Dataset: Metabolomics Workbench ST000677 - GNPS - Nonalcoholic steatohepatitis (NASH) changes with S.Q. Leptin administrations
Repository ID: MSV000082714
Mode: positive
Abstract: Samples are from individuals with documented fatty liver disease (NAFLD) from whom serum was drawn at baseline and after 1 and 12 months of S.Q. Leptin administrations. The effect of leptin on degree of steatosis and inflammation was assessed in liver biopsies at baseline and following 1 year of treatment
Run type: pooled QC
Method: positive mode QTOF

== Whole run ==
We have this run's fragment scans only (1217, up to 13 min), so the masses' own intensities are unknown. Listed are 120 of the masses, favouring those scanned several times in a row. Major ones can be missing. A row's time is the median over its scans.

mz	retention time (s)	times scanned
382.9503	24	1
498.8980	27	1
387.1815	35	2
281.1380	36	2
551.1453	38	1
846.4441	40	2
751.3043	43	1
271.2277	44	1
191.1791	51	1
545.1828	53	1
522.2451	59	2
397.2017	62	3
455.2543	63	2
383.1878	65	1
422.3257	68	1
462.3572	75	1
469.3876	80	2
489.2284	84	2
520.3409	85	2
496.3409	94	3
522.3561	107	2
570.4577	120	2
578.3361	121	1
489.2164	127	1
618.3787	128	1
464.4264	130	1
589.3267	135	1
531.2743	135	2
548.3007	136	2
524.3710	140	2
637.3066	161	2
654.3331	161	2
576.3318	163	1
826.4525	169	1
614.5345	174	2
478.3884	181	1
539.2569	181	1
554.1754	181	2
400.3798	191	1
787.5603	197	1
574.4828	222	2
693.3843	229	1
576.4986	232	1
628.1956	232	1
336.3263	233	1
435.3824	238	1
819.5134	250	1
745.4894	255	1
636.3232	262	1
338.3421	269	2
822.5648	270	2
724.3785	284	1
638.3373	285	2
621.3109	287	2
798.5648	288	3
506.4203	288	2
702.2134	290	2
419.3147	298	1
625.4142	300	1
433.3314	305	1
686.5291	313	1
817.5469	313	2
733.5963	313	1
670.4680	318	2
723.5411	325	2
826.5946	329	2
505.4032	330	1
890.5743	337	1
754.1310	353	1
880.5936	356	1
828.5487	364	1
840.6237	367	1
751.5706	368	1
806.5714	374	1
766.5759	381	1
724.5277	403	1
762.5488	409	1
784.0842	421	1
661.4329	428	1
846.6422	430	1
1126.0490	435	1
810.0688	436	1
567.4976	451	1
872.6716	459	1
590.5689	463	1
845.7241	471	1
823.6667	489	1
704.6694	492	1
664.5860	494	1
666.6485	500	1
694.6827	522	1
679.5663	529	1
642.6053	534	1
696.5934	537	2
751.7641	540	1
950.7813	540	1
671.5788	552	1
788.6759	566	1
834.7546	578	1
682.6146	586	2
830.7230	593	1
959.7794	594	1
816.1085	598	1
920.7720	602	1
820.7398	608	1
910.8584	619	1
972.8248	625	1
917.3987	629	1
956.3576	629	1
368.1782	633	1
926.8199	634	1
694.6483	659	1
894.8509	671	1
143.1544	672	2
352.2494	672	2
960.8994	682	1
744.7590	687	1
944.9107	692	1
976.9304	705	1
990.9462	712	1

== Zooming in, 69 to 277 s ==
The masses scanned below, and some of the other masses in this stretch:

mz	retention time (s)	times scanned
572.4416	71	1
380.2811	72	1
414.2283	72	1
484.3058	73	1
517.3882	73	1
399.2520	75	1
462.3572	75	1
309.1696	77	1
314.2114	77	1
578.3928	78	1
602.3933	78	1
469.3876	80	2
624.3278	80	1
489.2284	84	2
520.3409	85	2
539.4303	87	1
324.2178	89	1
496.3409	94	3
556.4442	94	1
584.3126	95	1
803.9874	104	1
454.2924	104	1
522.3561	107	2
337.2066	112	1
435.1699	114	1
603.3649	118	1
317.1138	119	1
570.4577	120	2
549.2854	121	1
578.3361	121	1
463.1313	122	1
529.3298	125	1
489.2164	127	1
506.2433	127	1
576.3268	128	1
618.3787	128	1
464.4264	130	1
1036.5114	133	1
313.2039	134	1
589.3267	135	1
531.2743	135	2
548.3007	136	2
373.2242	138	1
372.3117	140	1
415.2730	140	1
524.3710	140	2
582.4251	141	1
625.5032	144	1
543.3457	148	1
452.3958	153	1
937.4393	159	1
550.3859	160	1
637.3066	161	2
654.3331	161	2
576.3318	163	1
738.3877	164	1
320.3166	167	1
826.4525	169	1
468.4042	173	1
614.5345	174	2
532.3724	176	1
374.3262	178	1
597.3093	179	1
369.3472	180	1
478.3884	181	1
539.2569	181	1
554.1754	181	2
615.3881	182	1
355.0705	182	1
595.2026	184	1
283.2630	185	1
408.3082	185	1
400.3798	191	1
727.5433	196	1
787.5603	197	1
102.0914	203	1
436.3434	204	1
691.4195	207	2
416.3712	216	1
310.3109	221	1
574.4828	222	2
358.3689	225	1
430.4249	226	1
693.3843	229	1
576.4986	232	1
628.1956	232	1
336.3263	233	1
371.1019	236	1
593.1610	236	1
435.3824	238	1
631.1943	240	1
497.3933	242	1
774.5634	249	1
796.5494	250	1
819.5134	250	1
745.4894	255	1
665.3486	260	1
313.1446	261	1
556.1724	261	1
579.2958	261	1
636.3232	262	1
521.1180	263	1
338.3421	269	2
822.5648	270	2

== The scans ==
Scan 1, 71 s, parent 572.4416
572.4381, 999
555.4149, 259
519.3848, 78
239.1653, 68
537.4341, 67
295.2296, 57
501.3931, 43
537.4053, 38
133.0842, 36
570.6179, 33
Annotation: Ion formula probably C34H58N3O4+.
Assigned peaks: 572.4381 C34H58N3O4+ (precursor) | 555.4149 C34H55N2O4+ (loss of NH3) | 537.4053 C34H53N2O3+ (loss of H2O + NH3) | 501.3931 C32H53O4+ (loss of C2H5N3) | 295.2296 C21H29N+• | 239.1653 C14H23O3+

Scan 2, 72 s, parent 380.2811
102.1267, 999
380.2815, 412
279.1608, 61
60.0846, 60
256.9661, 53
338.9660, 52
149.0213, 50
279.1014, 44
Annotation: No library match. Ranked ion formulas (unconfirmed): C22H38NO4+ 0.24. Small ions: 102.1267 C6H16N+.

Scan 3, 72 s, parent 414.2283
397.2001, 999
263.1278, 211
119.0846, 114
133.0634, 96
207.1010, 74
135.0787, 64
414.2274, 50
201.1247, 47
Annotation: Likely formula C24H28O5 ([M+NH4]+, ion C24H32NO5+).
Assigned peaks: 414.2274 C24H32NO5+ (precursor) | 397.2001 C24H29O5+ (loss of NH3) | 263.1278 C15H19O4+ | 207.1010 C12H15O3+ | 119.0846 C9H11+

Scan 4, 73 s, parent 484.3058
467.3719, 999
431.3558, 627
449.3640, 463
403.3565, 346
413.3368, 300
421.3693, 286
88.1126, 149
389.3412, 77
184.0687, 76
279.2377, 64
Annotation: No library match. No confident formula. Small ions: 88.1126 C5H14N+.

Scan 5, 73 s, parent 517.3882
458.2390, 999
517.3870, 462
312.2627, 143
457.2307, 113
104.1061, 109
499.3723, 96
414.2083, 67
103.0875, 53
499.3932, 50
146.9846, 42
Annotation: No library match. No confident formula. Small ions: 104.1061 C5H14NO+, 103.0875 C4H11N2O+.

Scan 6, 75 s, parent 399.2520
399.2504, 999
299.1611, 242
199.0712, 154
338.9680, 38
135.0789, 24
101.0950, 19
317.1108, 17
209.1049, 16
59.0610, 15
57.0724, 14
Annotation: [M+H]+ of C18H39O7P, probably Tri(butoxyethyl)phosphate, CCCCOCCOP(=O)(OCCOCCCC)OCCOCCCC. Likely class: Organic phosphoric acids and derivatives.
Assigned peaks: 399.2504 C18H40O7P+ (precursor) | 299.1611 C12H28O6P+ | 101.0950 C6H13O+
Possible structures for C18H39O7P [M+H]+ (probability): Tri(butoxyethyl)phosphate, CCCCOCCOP(=O)(OCCOCCCC)OCCOCCCC (0.87) | not listed (0.13)

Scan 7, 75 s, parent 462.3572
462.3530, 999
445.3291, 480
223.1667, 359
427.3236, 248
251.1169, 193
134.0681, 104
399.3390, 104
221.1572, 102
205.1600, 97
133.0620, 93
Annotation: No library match. No confident formula. Mass differences fit NH3 to 445.3291.

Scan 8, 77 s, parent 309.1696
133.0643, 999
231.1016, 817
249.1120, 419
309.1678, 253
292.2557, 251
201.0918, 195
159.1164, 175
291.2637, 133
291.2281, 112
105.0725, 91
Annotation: Ion formula probably C17H25O5+. The call may need more than this one scan.
Assigned peaks: 309.1678 C17H25O5+ (precursor) | 249.1120 C14H17O4+ (loss of C3H8O) | 231.1016 C14H15O3+ | 159.1164 C12H15+ | 133.0643 C9H9O+

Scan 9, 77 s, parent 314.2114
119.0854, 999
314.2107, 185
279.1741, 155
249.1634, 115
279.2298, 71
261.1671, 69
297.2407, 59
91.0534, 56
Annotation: Likely formula C20H24O2 ([M+NH4]+, ion C20H28NO2+).
Assigned peaks: 314.2107 C20H28NO2+ (precursor) | 279.1741 C20H23O+ (loss of H2O + NH3) | 249.1634 C19H21+ | 119.0854 C9H11+ | 91.0534 C7H7+

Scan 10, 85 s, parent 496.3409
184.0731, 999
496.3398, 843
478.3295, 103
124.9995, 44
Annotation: Ion formula C24H51NO7P+; adduct and structure open. Likely class: Glycerophospholipids.
Assigned peaks: 496.3398 C24H51NO7P+ (precursor) | 478.3295 C24H49NO6P+ (loss of H2O) | 184.0731 C5H15NO4P+ | 124.9995 C2H6O4P+

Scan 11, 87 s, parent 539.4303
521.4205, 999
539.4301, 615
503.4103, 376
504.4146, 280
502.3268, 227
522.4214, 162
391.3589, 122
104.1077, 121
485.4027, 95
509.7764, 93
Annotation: Ion formula probably C32H59O6+.
Assigned peaks: 539.4301 C32H59O6+ (precursor) | 521.4205 C32H57O5+ (loss of H2O) | 504.4146 C32H56O4+• | 503.4103 C32H55O4+ (loss of 2 H2O) | 391.3589 C26H47O2+

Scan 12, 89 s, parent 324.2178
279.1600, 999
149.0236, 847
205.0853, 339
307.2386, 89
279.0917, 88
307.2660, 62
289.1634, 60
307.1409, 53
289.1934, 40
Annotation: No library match. Ranked ion formulas (unconfirmed): C18H30NO4+ 0.55. Assuming C18H30NO4+: peaks explained: 279.1600 C16H23O4+, 149.0236 C8H5O3+. Mass differences fit C2H7N to 279.1600.

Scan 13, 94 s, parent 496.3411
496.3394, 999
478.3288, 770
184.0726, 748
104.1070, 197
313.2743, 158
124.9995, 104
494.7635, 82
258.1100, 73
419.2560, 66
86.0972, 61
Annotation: Level 3: LPC 16:0 | C24H50NO7P | [M+H]+.
Assigned peaks: 496.3394 C24H51NO7P+ (precursor) | 478.3288 C24H49NO6P+ (loss of H2O) | 419.2560 C21H40O6P+ | 313.2743 C19H37O3+ | 258.1100 C8H21NO6P+ | 184.0726 C5H15NO4P+ | 124.9995 C2H6O4P+ | 104.1070 C5H14NO+ | 86.0972 C5H12N+

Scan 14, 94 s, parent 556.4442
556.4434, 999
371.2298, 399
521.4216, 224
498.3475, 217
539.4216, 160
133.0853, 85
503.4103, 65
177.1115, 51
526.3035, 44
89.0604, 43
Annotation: Ion formula probably C28H62NO9+. The call may need more than this one scan.

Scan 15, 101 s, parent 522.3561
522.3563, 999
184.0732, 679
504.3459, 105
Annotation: lysophosphatidylcholine; LPC 18:1; C26H52NO7P; [M+H]+.
Assigned peaks: 522.3563 C26H53NO7P+ (precursor) | 504.3459 C26H51NO6P+ (loss of H2O) | 184.0732 C5H15NO4P+

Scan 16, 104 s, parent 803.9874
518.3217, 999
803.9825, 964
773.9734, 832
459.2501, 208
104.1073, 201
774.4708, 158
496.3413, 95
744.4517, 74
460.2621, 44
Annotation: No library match. No confident formula. Mass differences fit CH2O to 773.9734. Small ions: 104.1073 C5H14NO+. Possible markers: 104.1073 (choline).

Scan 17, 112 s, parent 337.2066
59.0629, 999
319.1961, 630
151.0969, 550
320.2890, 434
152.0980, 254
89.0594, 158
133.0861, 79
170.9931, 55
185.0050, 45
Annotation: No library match. No confident formula. Mass differences fit H2O to 319.1961. Small ions: 133.0861 C6H13O3+, 89.0594 C4H9O2+. Possible markers: 89.0594 (polyethylene glycol unit).

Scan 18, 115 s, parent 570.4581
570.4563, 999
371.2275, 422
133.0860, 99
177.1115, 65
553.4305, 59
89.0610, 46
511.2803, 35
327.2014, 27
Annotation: Likely formula C29H60O9 ([M+NH4]+, ion C29H64NO9+). Likely class: Organooxygen compounds.
Assigned peaks: 570.4563 C29H64NO9+ (precursor) | 553.4305 C29H61O9+ (loss of NH3) | 371.2275 C16H35O9+ | 327.2014 C14H31O8+ | 177.1115 C8H17O4+ | 133.0860 C6H13O3+
Possible structures for C29H60O9 [M+NH4]+ (probability): CCCCCCCCCCCC(C)OCCOCCOCCOCCOCCOCCOCCOCCO (0.23) | CCCCCCCCCCCCCOCCOCCOCCOCCOCCOCCOCCOCCO (0.06) | CCCCCCC(CCCCCC)OCCOCCOCCOCCOCCOCCOCCOCCO (in silico) (0.03) | not listed (0.68)

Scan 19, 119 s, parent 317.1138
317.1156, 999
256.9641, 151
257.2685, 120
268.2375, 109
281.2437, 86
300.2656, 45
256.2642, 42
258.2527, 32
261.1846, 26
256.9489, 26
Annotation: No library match. No confident formula.

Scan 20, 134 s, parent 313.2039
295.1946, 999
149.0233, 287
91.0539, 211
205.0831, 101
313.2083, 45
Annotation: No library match. Ranked ion formulas (unconfirmed): C16H30N2O2P+ 0.68. Top candidate: [M+H]+ of C16H29N2O2P. Small ions: 91.0539 C7H7+. Possible markers: 91.0539 (benzyl or tropylium).

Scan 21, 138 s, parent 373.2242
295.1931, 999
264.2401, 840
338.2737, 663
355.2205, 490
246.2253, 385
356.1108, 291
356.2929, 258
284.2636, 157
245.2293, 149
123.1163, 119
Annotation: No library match. No confident formula. Small ions: 123.1163 C9H15+.

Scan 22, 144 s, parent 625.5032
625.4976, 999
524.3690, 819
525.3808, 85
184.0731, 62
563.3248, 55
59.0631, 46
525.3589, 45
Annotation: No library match. Ranked ion formulas (unconfirmed): C37H69O7+ 0.11.

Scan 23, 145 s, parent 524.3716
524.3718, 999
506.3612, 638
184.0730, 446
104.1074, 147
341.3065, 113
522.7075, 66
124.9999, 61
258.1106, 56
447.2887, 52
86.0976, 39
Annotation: Level 3: LPC 18:0 | C26H54NO7P | [M+H]+. The spectrum gives chain length, not branching or attachment site.
Assigned peaks: 524.3718 C26H55NO7P+ (precursor) | 506.3612 C26H53NO6P+ (loss of H2O) | 447.2887 C23H44O6P+ | 341.3065 C21H41O3+ | 258.1106 C8H21NO6P+ | 184.0730 C5H15NO4P+ | 124.9999 C2H6O4P+ | 104.1074 C5H14NO+

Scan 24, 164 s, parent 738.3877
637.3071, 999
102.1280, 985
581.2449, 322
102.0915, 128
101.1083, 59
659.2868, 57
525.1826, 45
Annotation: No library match. No confident formula. Small ions: 102.1280 C6H16N+, 102.0915 C5H12NO+.

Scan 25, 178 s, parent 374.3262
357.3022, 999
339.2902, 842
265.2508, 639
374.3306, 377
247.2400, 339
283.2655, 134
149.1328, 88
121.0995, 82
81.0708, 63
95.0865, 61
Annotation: Ion formula C21H44NO4+; adduct and structure open. Another ion of the same compound would help confirm this.
Assigned peaks: 374.3306 C21H44NO4+ (precursor) | 339.2902 C21H39O3+ (loss of H2O + NH3) | 265.2508 C18H33O+ | 149.1328 C11H17+ | 95.0865 C7H11+ | 81.0708 C6H9+

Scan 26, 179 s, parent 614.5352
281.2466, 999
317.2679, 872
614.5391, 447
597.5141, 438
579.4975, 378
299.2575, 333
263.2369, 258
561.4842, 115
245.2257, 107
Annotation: Likely formula C36H68O6 ([M+NH4]+, ion C36H72NO6+).
Assigned peaks: 614.5391 C36H72NO6+ (precursor) | 579.4975 C36H67O5+ (loss of H2O + NH3) | 561.4842 C36H65O4+ (loss of 2 H2O + NH3) | 317.2679 C18H37O4+ | 299.2575 C18H35O3+ | 281.2466 C18H33O2+ | 263.2369 C18H31O+ | 245.2257 C18H29+

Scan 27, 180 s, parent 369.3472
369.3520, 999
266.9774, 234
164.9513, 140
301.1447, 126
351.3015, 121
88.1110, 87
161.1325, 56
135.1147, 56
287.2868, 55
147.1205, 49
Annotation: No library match. No confident formula. Small ions: 161.1325 C12H17+, 88.1110 C5H14N+.

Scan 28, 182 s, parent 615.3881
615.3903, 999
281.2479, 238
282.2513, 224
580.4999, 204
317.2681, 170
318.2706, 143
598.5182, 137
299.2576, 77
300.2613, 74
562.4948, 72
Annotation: Ion formula C34H56NaO8+; adduct and structure open. Another ion of the same compound would help confirm this.

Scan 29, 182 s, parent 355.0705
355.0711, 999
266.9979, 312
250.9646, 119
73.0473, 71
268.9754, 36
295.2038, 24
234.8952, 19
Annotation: Likely siloxane background ion.

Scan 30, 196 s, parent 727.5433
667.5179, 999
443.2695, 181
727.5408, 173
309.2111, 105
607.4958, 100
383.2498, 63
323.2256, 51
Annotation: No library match. Ranked ion formulas (unconfirmed): C38H81O8P2+ 0.09. Mass differences fit C2H4O2 to 667.5179.

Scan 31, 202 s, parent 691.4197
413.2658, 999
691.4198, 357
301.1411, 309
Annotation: Ion formula C40H60NaO8+; adduct and structure open.
Assigned peaks: 691.4198 C40H60NaO8+ (precursor) | 301.1411 C16H22NaO4+

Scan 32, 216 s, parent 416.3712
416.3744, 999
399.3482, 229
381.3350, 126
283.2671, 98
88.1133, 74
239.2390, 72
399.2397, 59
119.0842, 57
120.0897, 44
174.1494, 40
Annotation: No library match. No confident formula. Small ions: 174.1494 C9H20NO2+.

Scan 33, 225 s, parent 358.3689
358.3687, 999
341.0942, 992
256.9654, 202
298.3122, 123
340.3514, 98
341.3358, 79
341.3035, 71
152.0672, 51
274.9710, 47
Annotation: Ion formula probably C22H48NO2+. The call may need more than this one scan.

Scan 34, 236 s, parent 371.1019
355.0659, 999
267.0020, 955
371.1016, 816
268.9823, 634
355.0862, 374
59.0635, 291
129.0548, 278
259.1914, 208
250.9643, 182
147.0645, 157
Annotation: Likely siloxane background ion.

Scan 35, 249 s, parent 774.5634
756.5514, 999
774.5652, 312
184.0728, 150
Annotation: Probably PC 34:2;O, C42H80NO9P, as [M+H]+.
Assigned peaks: 774.5652 C42H81NO9P+ (precursor) | 756.5514 C42H79NO8P+ (loss of H2O) | 184.0728 C5H15NO4P+

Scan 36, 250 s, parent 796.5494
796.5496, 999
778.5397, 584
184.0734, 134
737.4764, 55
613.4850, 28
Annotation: Comes out with scan 35, and the two masses fit one molecule, C42H80NO9P, as [M+H]+ there and [M+Na]+ here. From this scan alone: Likely formula C44H78NO9P ([M+H]+, ion C44H79NO9P+). Likely class: Glycerophospholipids.
Assigned peaks: 796.5496 C44H79NO9P+ (precursor) | 778.5397 C44H77NO8P+ (loss of H2O) | 737.4764 C41H70O9P+ (loss of C3H9N) | 184.0734 C5H15NO4P+

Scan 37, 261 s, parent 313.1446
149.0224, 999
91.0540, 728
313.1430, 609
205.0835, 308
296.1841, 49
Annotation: [M+H]+ of C19H20O4; probably Benzyl butyl phthalate, CCCCOC(=O)c1ccccc1C(=O)OCc1ccccc1 or a near isomer. Likely class: Benzene and substituted derivatives.
Assigned peaks: 313.1430 C19H21O4+ (precursor) | 149.0224 C8H5O3+ | 91.0540 C7H7+
Possible structures for C19H20O4 [M+H]+ (probability): Benzyl butyl phthalate, CCCCOC(=O)c1ccccc1C(=O)OCc1ccccc1 (0.45) | not listed (0.55)

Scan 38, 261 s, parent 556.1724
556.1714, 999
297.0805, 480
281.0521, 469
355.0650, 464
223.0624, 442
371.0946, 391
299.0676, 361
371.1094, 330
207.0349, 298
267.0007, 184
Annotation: Likely siloxane background ion.

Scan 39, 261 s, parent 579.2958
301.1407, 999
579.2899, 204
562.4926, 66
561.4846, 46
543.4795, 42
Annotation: Ion formula C32H44NaO8+; adduct and structure open.
Assigned peaks: 579.2899 C32H44NaO8+ (precursor) | 301.1407 C16H22NaO4+

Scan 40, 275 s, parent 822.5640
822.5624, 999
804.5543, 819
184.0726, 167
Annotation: Likely formula C46H80NO9P ([M+H]+, ion C46H81NO9P+). Likely class: Glycerophospholipids.
Assigned peaks: 822.5624 C46H81NO9P+ (precursor) | 804.5543 C46H79NO8P+ (loss of H2O) | 184.0726 C5H15NO4P+

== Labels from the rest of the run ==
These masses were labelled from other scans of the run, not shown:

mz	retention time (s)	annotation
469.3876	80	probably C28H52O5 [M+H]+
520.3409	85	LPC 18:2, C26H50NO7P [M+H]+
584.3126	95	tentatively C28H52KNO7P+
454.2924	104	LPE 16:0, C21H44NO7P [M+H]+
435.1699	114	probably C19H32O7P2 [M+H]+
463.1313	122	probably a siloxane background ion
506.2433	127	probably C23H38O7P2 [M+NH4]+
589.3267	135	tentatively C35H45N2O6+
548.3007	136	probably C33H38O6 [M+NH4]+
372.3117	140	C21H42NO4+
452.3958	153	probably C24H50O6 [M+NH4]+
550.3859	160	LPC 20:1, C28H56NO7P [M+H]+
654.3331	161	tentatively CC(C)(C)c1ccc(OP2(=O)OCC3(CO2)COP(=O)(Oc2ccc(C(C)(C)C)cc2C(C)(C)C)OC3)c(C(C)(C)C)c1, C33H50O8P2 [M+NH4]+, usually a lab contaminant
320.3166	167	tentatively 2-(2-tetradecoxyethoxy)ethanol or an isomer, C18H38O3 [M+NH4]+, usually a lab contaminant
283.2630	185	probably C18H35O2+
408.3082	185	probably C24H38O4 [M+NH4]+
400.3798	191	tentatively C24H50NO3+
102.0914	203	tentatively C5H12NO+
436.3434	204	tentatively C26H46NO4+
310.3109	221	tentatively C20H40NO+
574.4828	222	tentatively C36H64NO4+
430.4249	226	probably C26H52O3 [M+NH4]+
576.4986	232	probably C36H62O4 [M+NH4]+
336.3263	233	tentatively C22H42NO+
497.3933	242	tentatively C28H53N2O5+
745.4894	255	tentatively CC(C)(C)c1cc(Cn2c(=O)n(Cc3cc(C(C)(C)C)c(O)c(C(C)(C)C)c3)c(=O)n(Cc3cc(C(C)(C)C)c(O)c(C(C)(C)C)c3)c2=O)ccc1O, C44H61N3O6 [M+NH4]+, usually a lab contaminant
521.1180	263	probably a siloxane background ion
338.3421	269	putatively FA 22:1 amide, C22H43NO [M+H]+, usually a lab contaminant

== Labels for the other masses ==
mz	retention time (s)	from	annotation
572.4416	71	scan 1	tentatively C34H58N3O4+
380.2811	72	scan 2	unlabelled
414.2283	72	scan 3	probably C24H28O5 [M+NH4]+
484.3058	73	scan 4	unlabelled
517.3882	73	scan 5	unlabelled
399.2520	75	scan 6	likely Tri(butoxyethyl)phosphate, C18H39O7P [M+H]+, usually a lab contaminant
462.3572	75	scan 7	unlabelled
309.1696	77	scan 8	tentatively C17H25O5+
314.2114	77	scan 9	probably C20H24O2 [M+NH4]+
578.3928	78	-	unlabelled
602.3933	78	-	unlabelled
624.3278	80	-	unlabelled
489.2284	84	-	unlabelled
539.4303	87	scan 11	tentatively C32H59O6+
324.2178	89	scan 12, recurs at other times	unlabelled (perhaps background, or a peak's tail)
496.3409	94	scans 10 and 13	LPC 16:0, C24H50NO7P [M+H]+
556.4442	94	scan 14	tentatively C28H62NO9+, in a PEG-type series, so probably a contaminant
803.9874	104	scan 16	unlabelled
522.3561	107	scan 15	LPC 18:1, C26H52NO7P [M+H]+
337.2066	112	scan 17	unlabelled
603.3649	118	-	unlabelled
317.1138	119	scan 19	unlabelled
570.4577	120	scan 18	probably C29H60O9 [M+NH4]+, in a PEG-type series, so probably a contaminant
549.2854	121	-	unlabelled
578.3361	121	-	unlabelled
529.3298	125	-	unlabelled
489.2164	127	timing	probably [M+H]+ of the molecule that gives 506.2433 (C23H38O7P2)
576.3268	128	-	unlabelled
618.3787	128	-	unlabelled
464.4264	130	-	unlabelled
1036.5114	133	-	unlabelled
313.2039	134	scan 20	unlabelled
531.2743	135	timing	probably [M+H]+ of the molecule that gives 548.3007 (C33H38O6)
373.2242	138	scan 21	unlabelled
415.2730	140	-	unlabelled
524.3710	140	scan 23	LPC 18:0, C26H54NO7P [M+H]+
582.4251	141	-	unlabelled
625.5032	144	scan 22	unlabelled
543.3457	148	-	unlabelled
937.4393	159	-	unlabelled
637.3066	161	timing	probably [M+H]+ of the molecule that gives 654.3331 (C33H50O8P2), usually a lab contaminant
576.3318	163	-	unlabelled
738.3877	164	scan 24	unlabelled
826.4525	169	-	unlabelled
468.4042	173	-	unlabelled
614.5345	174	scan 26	probably C36H68O6 [M+NH4]+
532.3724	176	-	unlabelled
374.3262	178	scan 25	probably C21H44NO4+
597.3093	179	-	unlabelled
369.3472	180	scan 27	unlabelled
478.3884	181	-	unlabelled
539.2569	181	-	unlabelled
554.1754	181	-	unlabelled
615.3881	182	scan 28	probably C34H56NaO8+
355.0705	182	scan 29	probably a siloxane background ion
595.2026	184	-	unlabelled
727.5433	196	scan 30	unlabelled
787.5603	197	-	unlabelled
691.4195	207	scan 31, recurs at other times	C40H60NaO8+ (perhaps background, or a peak's tail)
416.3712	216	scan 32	unlabelled
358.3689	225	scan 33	tentatively C22H48NO2+
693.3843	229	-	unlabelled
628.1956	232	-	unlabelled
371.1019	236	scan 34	probably a siloxane background ion
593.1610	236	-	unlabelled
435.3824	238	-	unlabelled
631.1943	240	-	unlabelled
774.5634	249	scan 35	likely PC 34:2;O, C42H80NO9P [M+H]+
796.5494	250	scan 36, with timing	probably C44H78NO9P [M+H]+, though it may just be [M+Na]+ of the molecule that gives 774.5634 (likely PC 34:2;O)
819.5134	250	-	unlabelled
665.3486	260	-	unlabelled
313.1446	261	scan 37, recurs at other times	likely Benzyl butyl phthalate or an isomer, C19H20O4 [M+H]+, usually a lab contaminant (perhaps background, or a peak's tail)
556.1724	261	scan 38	probably a siloxane background ion
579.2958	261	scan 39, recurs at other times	C32H44NaO8+ (perhaps background, or a peak's tail)
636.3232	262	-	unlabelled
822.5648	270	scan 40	probably C46H80NO9P [M+H]+

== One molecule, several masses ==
- At 127 s, 2 masses probably come from one molecule, C23H38O7P2: 506.2433 [M+NH4]+ and 489.2164 [M+H]+.
- At 136 s, 2 masses probably come from one molecule, C33H38O6: 548.3007 [M+NH4]+ and 531.2743 [M+H]+.
- At 161 s, 2 masses probably come from one molecule, tentatively CC(C)(C)c1ccc(OP2(=O)OCC3(CO2)COP(=O)(Oc2ccc(C(C)(C)C)cc2C(C)(C)C)OC3)c(C(C)(C)C)c1 (C33H50O8P2), usually a lab contaminant: 654.3331 [M+NH4]+ and 637.3066 [M+H]+.